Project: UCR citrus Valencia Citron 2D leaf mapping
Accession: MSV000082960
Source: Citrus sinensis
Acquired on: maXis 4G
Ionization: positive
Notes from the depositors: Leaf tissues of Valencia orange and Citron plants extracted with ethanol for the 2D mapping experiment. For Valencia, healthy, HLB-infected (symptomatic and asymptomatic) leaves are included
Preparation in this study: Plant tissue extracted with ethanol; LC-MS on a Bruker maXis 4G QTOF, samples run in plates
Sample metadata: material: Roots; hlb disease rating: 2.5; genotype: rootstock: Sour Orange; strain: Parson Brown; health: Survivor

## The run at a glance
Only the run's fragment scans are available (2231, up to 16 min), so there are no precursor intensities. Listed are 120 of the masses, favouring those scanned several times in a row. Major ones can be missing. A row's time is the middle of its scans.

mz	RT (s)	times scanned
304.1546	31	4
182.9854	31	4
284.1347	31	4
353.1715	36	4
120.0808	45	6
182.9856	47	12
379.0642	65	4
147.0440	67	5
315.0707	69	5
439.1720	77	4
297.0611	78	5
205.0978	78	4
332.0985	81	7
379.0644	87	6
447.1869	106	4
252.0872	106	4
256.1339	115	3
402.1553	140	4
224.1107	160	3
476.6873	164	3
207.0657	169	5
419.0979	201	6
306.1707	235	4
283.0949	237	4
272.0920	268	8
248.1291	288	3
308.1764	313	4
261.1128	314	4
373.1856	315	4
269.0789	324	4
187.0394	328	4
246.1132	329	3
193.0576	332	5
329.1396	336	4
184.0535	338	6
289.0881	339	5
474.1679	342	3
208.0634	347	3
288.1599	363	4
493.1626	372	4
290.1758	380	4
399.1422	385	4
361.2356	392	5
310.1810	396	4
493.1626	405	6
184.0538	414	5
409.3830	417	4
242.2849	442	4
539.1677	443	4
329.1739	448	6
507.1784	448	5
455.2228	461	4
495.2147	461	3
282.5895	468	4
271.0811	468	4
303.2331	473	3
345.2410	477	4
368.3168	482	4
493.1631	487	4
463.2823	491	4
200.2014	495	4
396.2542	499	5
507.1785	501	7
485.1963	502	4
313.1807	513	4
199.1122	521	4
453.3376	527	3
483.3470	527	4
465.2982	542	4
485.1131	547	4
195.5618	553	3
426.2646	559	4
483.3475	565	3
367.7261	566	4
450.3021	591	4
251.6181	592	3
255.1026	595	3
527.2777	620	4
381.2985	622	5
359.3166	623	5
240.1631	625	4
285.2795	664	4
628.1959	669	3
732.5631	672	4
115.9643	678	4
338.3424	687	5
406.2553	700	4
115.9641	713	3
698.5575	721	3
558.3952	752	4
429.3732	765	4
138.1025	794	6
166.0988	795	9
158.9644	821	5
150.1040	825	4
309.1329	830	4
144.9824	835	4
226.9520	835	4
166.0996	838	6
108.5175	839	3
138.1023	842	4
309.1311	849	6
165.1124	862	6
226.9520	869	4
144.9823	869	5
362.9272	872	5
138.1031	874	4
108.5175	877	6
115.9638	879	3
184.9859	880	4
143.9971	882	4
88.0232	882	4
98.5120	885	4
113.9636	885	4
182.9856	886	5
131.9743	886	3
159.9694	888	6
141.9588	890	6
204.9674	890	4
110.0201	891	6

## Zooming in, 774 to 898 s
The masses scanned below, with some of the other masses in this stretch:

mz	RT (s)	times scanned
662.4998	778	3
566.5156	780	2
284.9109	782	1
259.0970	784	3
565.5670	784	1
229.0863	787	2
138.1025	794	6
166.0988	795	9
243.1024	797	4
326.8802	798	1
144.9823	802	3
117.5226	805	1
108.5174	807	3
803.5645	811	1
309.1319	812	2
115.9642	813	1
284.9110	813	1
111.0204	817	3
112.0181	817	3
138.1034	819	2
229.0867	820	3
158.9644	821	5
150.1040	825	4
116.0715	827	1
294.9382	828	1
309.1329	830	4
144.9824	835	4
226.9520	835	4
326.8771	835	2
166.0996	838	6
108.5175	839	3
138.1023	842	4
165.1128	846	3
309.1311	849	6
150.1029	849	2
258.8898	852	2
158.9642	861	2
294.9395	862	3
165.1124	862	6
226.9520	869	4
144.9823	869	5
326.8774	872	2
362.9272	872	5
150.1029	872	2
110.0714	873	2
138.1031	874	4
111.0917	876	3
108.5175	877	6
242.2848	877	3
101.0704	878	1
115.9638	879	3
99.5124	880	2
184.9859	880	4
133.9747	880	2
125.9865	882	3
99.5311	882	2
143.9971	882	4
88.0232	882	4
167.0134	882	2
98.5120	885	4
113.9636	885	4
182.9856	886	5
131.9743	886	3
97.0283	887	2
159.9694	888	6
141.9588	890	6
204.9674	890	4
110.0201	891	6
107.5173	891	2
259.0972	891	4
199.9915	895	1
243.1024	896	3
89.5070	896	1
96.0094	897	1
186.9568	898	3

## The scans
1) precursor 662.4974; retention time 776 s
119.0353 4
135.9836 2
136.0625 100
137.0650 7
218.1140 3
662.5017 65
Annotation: Tentative composition C40H64N5O3+. This scan alone may not settle the call.
Assigned peaks: 119.0353 C5H3N4+; 136.0625 C5H6N5+; 662.5017 C40H64N5O3+ precursor

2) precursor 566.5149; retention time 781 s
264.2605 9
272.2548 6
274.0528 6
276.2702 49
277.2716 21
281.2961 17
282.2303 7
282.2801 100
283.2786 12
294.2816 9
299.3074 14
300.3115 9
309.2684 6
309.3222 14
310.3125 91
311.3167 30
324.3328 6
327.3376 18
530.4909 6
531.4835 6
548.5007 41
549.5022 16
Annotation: C35H68NO4+; most likely C35H67NO4 as [M+H]+. No structure assigned.
Assigned peaks: 276.2702 C19H34N+; 282.2801 C18H36NO+; 294.2816 C19H36NO+; 310.3125 C20H40NO+; 530.4909 C35H64NO2+ (2 H2O lost); 531.4835 C35H63O3+ (H2O + NH3 lost); 548.5007 C35H66NO3+ (H2O lost)

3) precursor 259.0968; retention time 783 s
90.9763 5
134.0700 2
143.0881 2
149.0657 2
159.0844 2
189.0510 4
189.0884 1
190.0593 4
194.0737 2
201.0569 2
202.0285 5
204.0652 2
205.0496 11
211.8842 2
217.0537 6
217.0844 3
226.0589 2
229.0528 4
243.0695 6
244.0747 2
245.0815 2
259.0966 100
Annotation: C15H15O4+; most likely C15H14O4 as [M+H]+. No structure assigned.

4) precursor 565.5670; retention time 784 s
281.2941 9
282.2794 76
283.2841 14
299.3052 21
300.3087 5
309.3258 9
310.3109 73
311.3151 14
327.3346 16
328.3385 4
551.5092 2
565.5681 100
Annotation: Likely N-[2-(hexadecanoylamino)ethyl]octadecanamide, CCCCCCCCCCCCCCCCCC(=O)NCCNC(=O)CCCCCCCCCCCCCCC or a close isomer (C36H72N2O2, [M+H]+). Likely class: Fatty Acyls.
Assigned peaks: 281.2941 C18H37N2+; 282.2794 C18H36NO+; 299.3052 C18H39N2O+; 309.3258 C20H41N2+; 310.3109 C20H40NO+; 565.5681 C36H73N2O2+ precursor

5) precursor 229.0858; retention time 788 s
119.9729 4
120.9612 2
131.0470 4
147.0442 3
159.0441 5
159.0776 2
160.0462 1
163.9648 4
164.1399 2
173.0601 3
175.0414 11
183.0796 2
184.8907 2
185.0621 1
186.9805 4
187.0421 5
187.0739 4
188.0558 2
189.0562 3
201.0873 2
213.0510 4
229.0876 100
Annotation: Composition C14H13O3+; not identified further.

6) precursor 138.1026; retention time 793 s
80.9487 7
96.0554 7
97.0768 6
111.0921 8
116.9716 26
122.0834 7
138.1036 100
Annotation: C7H12N3+; most likely C7H11N3 as [M+H]+. No structure assigned.

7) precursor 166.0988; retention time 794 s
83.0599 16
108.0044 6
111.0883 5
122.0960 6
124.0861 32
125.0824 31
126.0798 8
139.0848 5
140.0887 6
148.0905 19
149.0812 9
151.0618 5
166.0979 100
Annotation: Tentative composition C8H12N3O+. This scan alone may not settle the call.

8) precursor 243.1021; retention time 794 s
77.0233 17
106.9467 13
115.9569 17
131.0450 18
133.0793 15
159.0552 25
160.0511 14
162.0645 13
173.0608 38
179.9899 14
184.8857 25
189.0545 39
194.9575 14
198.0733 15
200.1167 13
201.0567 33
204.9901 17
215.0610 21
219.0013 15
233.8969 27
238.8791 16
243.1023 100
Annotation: Tentative composition C15H15O3+.

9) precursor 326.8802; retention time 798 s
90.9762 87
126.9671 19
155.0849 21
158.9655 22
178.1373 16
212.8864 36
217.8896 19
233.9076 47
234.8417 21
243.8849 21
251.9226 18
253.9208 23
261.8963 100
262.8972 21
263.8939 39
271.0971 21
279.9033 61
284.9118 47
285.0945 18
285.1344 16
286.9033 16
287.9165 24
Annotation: Reads as inorganic or metal-containing ion. This scan alone may not settle the call.

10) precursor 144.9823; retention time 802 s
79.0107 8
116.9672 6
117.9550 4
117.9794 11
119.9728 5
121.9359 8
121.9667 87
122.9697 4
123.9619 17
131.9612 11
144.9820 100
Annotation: Reads as inorganic or metal-containing ion.

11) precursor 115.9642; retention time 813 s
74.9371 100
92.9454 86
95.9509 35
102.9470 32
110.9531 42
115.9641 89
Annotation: Reads as inorganic or metal-containing ion. This scan alone may not settle the call.

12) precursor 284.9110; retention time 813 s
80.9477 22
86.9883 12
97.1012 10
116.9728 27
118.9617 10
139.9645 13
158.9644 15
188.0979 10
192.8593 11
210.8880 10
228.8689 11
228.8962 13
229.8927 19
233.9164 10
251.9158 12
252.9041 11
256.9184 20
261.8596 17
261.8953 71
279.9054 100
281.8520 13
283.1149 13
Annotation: Neutral losses: CO to 256.9184. Formula: undetermined. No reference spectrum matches.

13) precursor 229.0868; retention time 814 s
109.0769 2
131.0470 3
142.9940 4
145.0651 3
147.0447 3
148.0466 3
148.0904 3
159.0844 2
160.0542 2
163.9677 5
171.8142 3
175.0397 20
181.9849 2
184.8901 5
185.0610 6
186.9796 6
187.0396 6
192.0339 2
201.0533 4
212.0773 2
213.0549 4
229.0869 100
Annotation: Tentative composition C14H13O3+.

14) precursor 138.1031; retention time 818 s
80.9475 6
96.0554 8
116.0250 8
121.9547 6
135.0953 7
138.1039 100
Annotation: Tentatively Isaxonine, CC(C)Nc1ncccn1 (C7H11N3, [M+H]+).

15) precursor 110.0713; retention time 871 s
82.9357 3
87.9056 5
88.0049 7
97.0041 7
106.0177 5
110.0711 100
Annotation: Tentative composition C5H8N3+.

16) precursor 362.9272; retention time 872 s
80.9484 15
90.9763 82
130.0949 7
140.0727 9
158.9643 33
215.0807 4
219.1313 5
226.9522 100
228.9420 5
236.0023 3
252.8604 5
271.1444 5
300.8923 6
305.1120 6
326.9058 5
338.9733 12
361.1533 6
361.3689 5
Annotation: Reads as salt cluster ion.

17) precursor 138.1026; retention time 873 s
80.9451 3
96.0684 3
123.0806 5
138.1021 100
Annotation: C7H12N3+; most likely C7H11N3 as [M+H]+. No structure assigned.
Candidates for C7H11N3 [M+H]+, with the chance of each: 0.15 2,4,6-triaminotoluene, Cc1c(N)cc(N)cc1N; 0.04 N,5,6-trimethylpyrazin-2-amine, CNc1cnc(C)c(C)n1; 0.03 3-N,6-dimethylpyridine-3,4-diamine, CNc1cnc(C)cc1N; 0.78 not listed

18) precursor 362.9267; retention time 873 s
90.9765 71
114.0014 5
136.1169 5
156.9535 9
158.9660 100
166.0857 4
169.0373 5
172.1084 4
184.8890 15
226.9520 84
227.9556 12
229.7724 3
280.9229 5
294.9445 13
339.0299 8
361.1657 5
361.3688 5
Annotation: Reads as salt cluster ion.

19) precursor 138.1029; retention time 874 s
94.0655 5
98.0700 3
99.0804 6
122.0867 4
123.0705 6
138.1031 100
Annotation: Tentative composition C7H12N3+.

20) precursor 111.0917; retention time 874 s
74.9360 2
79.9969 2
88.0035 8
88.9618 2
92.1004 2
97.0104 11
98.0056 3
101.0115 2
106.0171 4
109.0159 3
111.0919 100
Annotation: Tentative composition C6H11N2+. This scan alone may not settle the call.

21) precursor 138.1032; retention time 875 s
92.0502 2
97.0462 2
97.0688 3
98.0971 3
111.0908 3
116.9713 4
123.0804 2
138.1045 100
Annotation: C7H12N3+; most likely C7H11N3 as [M+H]+. No structure assigned. This scan alone may not settle the call.
Assigned peaks: 92.0502 C6H6N+ (CH6N2 lost); 98.0971 C6H12N+ (CN2 lost); 111.0908 C6H11N2+ (HCN lost); 138.1045 C7H12N3+ precursor

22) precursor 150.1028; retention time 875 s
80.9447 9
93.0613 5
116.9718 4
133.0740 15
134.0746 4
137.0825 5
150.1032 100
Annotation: Tentative composition C8H12N3+. This scan alone may not settle the call.

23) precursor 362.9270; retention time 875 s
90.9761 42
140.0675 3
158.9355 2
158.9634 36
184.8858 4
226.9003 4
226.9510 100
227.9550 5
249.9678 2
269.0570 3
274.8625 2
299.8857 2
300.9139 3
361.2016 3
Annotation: Reads as salt cluster ion.

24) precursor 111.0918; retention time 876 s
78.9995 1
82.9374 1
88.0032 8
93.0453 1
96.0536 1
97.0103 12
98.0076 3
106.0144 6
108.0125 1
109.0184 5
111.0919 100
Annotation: Tentative composition C6H11N2+. This scan alone may not settle the call.

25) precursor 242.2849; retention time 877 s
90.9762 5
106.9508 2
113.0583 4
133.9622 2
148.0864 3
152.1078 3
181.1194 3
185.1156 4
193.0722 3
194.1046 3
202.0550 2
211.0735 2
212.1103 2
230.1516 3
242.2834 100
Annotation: Tentative composition C16H36N+. This scan alone may not settle the call.

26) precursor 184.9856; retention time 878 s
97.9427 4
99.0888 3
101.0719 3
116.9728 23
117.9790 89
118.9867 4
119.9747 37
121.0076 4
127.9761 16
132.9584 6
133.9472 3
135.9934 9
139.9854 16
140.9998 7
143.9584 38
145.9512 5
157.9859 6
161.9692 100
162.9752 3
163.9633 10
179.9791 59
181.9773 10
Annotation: Reads as inorganic or metal-containing ion.

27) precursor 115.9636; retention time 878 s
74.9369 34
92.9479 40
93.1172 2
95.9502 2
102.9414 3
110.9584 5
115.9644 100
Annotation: Reads as inorganic or metal-containing ion.

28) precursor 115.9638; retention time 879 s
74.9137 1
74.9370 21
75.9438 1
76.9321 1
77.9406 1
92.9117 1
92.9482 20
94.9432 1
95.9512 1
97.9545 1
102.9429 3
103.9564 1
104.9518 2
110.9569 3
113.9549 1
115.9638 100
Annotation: Reads as inorganic or metal-containing ion.

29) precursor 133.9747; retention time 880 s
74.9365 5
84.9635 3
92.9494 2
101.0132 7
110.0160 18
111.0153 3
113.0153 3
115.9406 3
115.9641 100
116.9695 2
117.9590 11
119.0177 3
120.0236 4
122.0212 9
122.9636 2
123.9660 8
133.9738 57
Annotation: Reads as inorganic or metal-containing ion.

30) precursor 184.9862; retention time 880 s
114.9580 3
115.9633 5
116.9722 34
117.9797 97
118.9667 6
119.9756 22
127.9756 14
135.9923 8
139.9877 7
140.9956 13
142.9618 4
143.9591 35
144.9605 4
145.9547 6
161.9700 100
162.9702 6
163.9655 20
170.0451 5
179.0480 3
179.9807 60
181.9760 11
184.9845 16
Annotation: Reads as inorganic or metal-containing ion.

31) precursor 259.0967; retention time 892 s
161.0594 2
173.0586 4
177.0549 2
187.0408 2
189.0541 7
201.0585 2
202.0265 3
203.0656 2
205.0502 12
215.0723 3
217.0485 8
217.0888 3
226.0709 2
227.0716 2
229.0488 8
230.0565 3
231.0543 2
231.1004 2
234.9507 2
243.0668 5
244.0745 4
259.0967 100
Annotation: C15H15O4+; most likely C15H14O4 as [M+H]+. No structure assigned.
Assigned peaks: 161.0594 C10H9O2+ (C5H6O2 lost); 177.0549 C10H9O3+ (C5H6O lost); 187.0408 C11H7O3+ (C4H8O lost); 189.0541 C11H9O3+ (C4H6O lost); 205.0502 C11H9O4+ (C4H6 lost); 215.0723 C13H11O3+ (C2H4O lost); 217.0485 C12H9O4+ (C3H6 lost); 227.0716 C14H11O3+ (CH4O lost); 229.0488 C13H9O4+ (C2H6 lost); 231.1004 C14H15O3+ (CO lost); 243.0668 C14H11O4+ (CH4 lost); 259.0967 C15H15O4+ precursor

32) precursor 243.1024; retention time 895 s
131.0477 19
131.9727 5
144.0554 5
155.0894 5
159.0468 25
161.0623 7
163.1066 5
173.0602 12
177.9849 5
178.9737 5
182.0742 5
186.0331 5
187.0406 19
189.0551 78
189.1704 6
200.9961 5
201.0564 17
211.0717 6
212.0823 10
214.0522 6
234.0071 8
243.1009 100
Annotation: Composition C15H15O3+; not identified further.
Candidates, with the chance of each: 0.21 Auraptenol, C=C(C)C(O)Cc1c(OC)ccc2ccc(=O)oc12 as [M+H-H2O]+; 0.06 Meranzin, COc1ccc2ccc(=O)oc2c1CC(O)C(C)(C)O as [M+H-2H2O]+; 0.73 not listed
Assigned peaks: 173.0602 C11H9O2+ (C4H6O lost); 187.0406 C11H7O3+ (C4H8 lost); 189.0551 C11H9O3+ (C4H6 lost); 201.0564 C12H9O3+ (C3H6 lost); 243.1009 C15H15O3+ precursor

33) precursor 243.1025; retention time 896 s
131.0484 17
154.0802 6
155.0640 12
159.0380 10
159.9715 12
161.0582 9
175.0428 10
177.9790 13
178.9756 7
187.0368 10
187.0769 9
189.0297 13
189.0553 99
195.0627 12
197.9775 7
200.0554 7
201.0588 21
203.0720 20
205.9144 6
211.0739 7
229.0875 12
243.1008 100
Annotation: Composition C15H15O3+; not identified further.
Candidates for C15H16O4 [M+H-H2O]+, with the chance of each: 0.14 Auraptenol, C=C(C)C(O)Cc1c(OC)ccc2ccc(=O)oc12; 0.03 Micromarin F, COc1ccc2ccc(=O)oc2c1CC=C(C)CO; 0.83 not listed
Assigned peaks: 131.0484 C9H7O+; 187.0769 C12H11O2+ (C3H4O lost); 189.0553 C11H9O3+ (C4H6 lost); 203.0720 C12H11O3+ (C3H4 lost); 229.0875 C14H13O3+ (CH2 lost); 243.1008 C15H15O3+ precursor

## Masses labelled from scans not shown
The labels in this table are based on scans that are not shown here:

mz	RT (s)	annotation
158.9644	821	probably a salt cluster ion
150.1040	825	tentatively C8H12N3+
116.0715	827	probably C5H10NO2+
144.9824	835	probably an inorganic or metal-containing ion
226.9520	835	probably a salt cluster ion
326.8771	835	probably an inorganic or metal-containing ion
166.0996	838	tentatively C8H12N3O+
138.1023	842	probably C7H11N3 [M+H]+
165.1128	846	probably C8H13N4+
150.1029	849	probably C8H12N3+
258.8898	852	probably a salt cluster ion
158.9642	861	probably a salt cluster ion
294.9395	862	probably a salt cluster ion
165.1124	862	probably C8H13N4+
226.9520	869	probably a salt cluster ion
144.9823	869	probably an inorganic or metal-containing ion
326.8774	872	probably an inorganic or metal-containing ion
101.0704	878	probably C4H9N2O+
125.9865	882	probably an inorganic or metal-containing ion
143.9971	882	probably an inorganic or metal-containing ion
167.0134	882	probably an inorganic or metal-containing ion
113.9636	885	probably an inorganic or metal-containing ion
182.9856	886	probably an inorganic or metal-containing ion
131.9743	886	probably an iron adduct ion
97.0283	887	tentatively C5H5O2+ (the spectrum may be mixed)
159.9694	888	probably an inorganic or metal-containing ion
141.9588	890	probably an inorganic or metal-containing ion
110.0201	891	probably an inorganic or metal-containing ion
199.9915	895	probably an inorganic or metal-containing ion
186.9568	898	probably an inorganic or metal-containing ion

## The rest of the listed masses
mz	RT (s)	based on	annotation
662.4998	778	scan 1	tentatively C40H64N5O3+
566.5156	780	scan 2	probably C35H67NO4 [M+H]+
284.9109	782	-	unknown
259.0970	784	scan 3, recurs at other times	probably C15H14O4 [M+H]+ (perhaps background, or a peak's tail)
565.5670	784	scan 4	likely N-[2-(hexadecanoylamino)ethyl]octadecanamide or an isomer, C36H72N2O2 [M+H]+, usually a lab contaminant
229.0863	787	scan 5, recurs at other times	probably C14H13O3+ (perhaps background, or a peak's tail)
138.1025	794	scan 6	probably C7H11N3 [M+H]+
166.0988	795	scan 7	tentatively C8H12N3O+
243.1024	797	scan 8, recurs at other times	tentatively C15H15O3+ (perhaps background, or a peak's tail)
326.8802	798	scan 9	probably an inorganic or metal-containing ion
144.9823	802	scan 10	probably an inorganic or metal-containing ion
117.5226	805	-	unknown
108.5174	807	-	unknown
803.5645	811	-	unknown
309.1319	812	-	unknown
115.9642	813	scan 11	probably an inorganic or metal-containing ion
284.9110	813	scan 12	unknown
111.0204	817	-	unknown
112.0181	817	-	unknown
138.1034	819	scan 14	tentatively Isaxonine, C7H11N3 [M+H]+
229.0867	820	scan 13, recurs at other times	tentatively C14H13O3+ (perhaps background, or a peak's tail)
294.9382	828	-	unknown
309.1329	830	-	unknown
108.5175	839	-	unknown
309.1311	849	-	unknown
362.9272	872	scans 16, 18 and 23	probably a salt cluster ion
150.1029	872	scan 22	tentatively C8H12N3+
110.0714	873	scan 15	tentatively C5H8N3+
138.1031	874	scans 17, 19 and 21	probably C7H11N3 [M+H]+
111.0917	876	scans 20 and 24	tentatively C6H11N2+
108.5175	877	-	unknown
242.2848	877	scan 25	tentatively C16H36N+
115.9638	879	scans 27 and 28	probably an inorganic or metal-containing ion
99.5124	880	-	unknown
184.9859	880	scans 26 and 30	probably an inorganic or metal-containing ion
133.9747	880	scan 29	probably an inorganic or metal-containing ion
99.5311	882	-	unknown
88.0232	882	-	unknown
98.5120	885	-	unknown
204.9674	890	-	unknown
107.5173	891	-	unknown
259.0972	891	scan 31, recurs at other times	probably C15H14O4 [M+H]+ (perhaps background, or a peak's tail)
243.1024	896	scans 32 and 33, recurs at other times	C15H15O3+ (perhaps background, or a peak's tail)
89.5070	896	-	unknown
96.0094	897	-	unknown